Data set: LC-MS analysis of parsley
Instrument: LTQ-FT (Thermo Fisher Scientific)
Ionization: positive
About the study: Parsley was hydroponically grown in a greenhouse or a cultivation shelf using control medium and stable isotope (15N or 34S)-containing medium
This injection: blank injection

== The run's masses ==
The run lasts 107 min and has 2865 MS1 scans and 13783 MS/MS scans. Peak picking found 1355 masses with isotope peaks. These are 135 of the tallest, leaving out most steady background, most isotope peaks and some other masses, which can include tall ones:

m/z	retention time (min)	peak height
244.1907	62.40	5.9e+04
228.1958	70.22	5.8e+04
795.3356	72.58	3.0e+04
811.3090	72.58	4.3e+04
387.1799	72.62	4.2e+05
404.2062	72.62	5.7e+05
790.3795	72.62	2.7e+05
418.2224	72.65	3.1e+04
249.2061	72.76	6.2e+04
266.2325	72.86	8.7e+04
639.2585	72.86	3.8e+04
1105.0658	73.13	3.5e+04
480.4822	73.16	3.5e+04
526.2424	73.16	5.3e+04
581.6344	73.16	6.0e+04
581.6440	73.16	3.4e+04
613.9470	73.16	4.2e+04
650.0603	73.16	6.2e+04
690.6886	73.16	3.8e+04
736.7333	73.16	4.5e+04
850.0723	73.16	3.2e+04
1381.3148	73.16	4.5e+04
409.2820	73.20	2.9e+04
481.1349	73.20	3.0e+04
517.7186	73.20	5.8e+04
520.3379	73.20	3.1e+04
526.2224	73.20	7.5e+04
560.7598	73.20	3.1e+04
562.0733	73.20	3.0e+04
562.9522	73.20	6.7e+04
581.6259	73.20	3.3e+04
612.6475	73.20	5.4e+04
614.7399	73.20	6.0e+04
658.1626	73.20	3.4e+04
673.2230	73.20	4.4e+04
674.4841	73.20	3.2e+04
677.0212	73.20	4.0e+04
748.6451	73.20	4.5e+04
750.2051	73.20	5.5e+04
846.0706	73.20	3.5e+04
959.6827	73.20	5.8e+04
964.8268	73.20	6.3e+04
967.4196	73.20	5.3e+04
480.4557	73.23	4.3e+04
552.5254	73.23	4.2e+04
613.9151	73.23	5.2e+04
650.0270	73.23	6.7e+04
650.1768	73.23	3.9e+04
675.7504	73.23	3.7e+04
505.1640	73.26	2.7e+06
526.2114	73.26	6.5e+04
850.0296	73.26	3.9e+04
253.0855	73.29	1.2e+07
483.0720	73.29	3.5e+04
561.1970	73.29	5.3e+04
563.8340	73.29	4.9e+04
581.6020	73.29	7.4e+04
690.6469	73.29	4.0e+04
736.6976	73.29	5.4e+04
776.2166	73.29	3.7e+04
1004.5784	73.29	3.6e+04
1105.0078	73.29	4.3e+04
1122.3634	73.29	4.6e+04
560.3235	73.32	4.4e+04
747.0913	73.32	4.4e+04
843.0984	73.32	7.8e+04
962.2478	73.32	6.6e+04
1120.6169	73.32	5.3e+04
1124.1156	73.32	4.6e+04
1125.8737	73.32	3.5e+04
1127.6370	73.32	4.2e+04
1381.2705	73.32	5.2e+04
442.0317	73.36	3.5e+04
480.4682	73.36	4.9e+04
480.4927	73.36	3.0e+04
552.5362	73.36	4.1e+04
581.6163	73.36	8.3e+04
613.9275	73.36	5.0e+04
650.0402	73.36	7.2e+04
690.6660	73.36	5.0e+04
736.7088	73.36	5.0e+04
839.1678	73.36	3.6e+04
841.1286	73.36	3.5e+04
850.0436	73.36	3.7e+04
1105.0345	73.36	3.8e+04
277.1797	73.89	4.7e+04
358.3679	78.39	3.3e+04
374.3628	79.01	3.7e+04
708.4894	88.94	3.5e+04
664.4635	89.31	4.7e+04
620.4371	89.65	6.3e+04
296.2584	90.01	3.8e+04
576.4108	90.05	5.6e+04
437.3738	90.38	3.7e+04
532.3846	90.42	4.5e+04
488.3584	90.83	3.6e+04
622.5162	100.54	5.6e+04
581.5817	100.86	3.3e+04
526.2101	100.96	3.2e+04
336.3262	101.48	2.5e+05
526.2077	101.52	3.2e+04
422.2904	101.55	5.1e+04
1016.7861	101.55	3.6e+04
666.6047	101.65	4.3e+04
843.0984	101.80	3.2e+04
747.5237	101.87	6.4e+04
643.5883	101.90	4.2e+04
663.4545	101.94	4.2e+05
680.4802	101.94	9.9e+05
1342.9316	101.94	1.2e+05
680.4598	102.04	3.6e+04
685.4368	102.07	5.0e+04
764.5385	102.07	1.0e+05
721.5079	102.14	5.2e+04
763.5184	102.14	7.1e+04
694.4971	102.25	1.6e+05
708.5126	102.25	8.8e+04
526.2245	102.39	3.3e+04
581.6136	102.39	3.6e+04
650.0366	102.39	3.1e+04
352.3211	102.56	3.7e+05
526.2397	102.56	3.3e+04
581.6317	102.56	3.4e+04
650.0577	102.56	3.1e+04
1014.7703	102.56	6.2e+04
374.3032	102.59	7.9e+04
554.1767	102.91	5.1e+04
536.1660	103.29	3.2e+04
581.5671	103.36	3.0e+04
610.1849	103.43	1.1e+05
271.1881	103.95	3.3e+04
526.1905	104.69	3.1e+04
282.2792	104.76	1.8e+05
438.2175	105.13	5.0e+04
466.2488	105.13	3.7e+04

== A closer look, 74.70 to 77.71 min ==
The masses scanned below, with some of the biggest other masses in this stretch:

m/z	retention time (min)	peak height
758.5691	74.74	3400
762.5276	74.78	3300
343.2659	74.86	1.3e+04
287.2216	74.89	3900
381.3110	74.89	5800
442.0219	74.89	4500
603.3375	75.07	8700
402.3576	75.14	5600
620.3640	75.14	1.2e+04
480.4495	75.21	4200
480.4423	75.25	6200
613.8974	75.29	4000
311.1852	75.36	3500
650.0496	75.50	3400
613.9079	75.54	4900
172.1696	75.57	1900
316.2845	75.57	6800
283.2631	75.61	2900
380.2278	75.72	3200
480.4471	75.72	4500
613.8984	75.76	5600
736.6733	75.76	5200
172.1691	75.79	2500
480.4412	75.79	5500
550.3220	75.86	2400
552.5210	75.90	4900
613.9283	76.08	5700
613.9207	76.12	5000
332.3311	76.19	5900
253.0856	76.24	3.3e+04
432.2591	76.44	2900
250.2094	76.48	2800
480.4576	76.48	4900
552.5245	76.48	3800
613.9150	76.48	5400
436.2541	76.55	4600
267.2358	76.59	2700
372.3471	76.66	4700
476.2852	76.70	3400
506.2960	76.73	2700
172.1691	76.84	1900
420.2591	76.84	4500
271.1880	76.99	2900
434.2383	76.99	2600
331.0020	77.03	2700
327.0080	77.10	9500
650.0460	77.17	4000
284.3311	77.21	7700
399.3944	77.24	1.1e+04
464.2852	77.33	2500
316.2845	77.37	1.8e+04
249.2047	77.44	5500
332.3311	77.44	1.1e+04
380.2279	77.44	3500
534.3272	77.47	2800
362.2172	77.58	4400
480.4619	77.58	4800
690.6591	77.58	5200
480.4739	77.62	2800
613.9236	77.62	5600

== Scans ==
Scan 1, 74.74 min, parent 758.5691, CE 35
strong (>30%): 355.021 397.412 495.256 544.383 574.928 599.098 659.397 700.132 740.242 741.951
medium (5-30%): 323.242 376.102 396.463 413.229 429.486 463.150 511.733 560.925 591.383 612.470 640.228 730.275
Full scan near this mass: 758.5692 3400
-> Ion formula probably C42H81NO8P+. Much of the strong signal is not assigned to this ion.

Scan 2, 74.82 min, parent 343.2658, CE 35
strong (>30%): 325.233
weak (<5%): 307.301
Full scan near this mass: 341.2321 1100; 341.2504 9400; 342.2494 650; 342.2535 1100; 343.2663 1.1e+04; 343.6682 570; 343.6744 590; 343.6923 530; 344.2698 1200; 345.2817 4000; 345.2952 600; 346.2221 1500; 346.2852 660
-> Ion formula probably C20H39O2S+. A better scan would help confirm this. Much of the strong signal is not assigned to this ion.

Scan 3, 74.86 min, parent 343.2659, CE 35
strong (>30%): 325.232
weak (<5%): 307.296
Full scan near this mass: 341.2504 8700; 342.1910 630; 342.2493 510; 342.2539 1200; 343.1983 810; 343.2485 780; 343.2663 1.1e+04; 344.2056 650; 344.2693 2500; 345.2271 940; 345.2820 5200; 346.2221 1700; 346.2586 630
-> Ion formula probably C20H39O2S+. A better scan would help confirm this. Much of the strong signal is not assigned to this ion.

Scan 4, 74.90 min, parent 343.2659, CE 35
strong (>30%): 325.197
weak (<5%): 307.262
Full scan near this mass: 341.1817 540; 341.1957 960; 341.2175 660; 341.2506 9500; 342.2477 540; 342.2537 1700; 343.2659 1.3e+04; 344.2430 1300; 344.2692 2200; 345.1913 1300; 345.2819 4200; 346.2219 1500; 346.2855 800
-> Ion formula probably C20H39O2S+. A better scan would help confirm this. Much of the strong signal is not assigned to this ion.

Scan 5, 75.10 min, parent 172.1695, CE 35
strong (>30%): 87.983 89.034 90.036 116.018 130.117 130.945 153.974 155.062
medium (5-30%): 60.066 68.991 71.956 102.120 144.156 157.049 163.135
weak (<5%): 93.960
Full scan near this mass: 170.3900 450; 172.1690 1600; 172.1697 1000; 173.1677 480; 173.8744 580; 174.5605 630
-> Ion formula probably C10H22NO+. Much of the strong signal is not assigned to this ion.

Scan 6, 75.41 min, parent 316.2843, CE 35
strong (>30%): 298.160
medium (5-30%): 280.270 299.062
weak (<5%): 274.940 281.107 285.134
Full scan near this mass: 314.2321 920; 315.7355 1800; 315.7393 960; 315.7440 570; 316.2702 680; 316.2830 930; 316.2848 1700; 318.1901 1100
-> Ion formula probably C18H38NO3+. Much of the strong signal is not assigned to this ion. The spectrum may be mixed.

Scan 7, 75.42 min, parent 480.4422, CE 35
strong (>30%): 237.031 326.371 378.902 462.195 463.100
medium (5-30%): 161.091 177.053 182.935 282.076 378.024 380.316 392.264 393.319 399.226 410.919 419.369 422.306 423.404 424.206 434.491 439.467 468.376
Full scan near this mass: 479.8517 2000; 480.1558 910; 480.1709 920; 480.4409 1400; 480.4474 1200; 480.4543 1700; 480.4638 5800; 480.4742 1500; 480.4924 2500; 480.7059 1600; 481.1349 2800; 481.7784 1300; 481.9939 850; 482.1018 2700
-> No formula scored well. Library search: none. The spectrum may be mixed.

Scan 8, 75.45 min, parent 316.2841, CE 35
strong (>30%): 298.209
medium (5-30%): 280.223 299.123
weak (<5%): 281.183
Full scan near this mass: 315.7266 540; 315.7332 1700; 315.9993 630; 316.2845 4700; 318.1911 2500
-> Ion formula probably C18H38NO3+. Much of the strong signal is not assigned to this ion.

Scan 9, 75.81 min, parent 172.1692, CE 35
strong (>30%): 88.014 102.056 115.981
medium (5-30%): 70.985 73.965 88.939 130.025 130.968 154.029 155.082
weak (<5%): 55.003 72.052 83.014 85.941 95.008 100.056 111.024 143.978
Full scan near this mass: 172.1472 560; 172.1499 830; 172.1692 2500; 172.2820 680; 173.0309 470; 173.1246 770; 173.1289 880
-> Ion formula probably C10H22NO+. Much of the strong signal is not assigned to this ion.

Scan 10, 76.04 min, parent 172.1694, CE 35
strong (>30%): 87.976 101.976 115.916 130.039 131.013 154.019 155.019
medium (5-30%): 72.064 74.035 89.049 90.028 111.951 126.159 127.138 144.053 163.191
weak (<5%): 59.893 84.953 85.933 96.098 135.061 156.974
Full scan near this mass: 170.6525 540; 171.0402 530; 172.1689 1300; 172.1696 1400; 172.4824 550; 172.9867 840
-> Ion formula probably C10H22NO+. Much of the strong signal is not assigned to this ion. The spectrum may be mixed.

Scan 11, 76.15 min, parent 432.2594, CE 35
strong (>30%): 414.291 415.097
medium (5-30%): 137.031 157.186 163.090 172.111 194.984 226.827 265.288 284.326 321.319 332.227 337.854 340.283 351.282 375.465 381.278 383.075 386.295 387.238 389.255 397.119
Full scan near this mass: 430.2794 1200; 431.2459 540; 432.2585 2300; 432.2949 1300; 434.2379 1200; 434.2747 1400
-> Neutral losses: CH3NO to 387.238. No formula scored well. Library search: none.

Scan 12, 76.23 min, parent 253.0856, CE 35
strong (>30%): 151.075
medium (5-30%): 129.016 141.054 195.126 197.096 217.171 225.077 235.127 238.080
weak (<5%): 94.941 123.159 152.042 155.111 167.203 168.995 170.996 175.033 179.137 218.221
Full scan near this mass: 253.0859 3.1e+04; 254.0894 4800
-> Ion formula probably C16H13O3+.

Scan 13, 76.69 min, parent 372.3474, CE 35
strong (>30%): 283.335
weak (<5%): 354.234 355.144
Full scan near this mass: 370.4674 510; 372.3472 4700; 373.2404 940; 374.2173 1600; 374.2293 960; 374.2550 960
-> Composition C22H46NO3+; not identified further.
Peak formulas, by exact mass: 283.335 = C20H43+ (loss of C2H3NO3)

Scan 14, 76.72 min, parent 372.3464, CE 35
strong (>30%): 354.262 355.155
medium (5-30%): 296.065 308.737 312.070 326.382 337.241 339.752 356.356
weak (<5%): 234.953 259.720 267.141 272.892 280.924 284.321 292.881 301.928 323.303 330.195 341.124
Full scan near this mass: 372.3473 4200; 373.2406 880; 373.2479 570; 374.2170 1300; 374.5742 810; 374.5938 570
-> Composition C22H46NO3+; not identified further. A better scan would help confirm this. Much of the strong signal is not assigned to this ion.

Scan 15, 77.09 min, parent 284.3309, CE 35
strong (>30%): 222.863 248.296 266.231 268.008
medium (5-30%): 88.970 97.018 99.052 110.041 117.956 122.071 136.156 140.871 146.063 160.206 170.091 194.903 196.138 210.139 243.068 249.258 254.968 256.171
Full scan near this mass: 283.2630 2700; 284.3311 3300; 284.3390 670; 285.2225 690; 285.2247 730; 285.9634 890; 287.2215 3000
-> Ion formula probably C19H42N+. Much of the strong signal is not assigned to this ion.

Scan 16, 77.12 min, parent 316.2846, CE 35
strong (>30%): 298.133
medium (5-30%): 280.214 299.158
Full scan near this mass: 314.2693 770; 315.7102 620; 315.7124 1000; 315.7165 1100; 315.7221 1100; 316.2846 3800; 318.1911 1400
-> Ion formula probably C18H38NO3+. Much of the strong signal is not assigned to this ion. The spectrum may be mixed.

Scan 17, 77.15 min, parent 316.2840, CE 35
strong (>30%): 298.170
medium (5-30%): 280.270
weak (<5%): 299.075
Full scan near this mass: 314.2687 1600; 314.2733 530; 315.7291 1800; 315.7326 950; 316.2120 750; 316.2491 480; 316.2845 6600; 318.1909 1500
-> Ion formula probably C18H38NO3+. A better scan would help confirm this. Much of the strong signal is not assigned to this ion.

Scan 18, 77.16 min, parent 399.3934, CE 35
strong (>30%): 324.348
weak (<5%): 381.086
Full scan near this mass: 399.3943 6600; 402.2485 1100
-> Ion formula probably C24H51N2O2+. A better scan would help confirm this.

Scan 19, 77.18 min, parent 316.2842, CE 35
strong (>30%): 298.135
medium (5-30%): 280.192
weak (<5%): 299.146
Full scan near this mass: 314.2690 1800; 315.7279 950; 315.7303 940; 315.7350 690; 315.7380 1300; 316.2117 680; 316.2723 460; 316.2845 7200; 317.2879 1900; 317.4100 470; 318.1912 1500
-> Ion formula probably C18H38NO3+. A better scan would help confirm this. Much of the strong signal is not assigned to this ion.

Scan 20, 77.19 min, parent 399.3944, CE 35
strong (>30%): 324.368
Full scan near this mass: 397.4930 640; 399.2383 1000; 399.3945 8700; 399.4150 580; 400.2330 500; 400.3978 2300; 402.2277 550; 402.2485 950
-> Ion formula probably C24H51N2O2+.

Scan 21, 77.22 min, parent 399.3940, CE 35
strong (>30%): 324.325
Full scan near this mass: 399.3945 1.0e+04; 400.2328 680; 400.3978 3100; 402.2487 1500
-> Ion formula probably C24H51N2O2+. A better scan would help confirm this.

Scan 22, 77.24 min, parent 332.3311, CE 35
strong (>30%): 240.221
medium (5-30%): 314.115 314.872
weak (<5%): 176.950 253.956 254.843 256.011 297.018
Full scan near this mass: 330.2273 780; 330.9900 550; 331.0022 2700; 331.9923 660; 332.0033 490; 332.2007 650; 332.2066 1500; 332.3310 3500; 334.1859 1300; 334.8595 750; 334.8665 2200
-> Ion formula probably C23H42N+. Much of the strong signal is not assigned to this ion.

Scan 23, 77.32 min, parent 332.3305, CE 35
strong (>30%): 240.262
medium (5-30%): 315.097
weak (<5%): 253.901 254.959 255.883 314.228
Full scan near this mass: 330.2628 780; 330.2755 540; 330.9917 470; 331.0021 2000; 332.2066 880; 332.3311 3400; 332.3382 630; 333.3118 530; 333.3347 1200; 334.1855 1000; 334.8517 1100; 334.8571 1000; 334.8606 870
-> Ion formula probably C23H42N+. Much of the strong signal is not assigned to this ion.

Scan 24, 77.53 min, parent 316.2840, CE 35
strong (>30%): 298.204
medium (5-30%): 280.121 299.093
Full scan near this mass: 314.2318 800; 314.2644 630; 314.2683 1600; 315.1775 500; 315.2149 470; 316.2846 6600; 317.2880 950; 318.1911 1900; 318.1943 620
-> Ion formula probably C18H38NO3+. Much of the strong signal is not assigned to this ion.

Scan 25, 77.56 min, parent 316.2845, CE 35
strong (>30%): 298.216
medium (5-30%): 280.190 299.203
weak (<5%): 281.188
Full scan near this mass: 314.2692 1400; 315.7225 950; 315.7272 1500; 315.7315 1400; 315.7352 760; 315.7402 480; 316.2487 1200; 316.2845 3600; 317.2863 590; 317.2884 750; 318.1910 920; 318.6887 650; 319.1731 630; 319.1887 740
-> Ion formula probably C18H38NO3+. Much of the strong signal is not assigned to this ion. The spectrum may be mixed.

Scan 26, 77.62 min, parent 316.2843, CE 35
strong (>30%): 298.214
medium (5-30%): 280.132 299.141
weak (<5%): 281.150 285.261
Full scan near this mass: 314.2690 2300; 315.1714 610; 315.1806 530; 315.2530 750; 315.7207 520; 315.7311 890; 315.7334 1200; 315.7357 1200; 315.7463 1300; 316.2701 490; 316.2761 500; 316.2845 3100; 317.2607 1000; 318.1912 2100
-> Ion formula probably C18H38NO3+. Much of the strong signal is not assigned to this ion. The spectrum may be mixed.

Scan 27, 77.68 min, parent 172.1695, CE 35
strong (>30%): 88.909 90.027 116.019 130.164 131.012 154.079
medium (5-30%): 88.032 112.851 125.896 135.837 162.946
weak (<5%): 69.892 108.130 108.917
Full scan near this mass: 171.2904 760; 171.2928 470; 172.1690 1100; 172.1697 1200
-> Ion formula probably C10H22NO+. Much of the strong signal is not assigned to this ion.

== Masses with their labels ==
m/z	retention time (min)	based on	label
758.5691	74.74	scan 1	tentatively C42H81NO8P+ (the spectrum may be mixed)
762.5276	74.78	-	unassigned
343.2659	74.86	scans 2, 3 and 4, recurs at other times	tentatively C20H39O2S+ (the spectrum may be mixed) (perhaps background, or a peak's tail)
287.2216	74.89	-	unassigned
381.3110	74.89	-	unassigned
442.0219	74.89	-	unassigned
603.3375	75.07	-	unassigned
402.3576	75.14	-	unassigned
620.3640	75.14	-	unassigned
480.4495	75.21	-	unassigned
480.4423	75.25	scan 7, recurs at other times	unassigned (perhaps background, or a peak's tail)
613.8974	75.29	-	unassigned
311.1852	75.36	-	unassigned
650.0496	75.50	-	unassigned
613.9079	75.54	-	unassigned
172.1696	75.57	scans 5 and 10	tentatively C10H22NO+ (the spectrum may be mixed)
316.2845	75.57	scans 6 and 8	tentatively C18H38NO3+ (the spectrum may be mixed)
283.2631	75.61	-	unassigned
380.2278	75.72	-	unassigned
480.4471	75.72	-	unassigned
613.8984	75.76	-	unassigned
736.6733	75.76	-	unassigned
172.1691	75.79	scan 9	tentatively C10H22NO+ (the spectrum may be mixed)
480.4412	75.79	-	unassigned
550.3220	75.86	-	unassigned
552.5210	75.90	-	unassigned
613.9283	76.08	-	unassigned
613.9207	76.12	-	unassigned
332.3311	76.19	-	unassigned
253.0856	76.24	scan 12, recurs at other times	tentatively C16H13O3+ (perhaps background, or a peak's tail)
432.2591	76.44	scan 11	unassigned
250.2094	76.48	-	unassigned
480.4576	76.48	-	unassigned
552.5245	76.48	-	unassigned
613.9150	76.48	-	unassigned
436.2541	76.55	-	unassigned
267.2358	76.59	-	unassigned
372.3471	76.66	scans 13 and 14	C22H46NO3+
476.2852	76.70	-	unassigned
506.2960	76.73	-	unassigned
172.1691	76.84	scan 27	tentatively C10H22NO+ (the spectrum may be mixed)
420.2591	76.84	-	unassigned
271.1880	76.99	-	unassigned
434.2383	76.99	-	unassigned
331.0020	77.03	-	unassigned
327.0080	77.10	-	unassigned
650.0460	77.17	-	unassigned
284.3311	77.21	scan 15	tentatively C19H42N+ (the spectrum may be mixed)
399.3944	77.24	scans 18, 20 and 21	tentatively C24H51N2O2+
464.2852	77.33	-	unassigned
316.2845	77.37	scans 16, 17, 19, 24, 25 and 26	tentatively C18H38NO3+ (the spectrum may be mixed)
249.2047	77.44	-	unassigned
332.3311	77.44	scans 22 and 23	tentatively C23H42N+ (the spectrum may be mixed)
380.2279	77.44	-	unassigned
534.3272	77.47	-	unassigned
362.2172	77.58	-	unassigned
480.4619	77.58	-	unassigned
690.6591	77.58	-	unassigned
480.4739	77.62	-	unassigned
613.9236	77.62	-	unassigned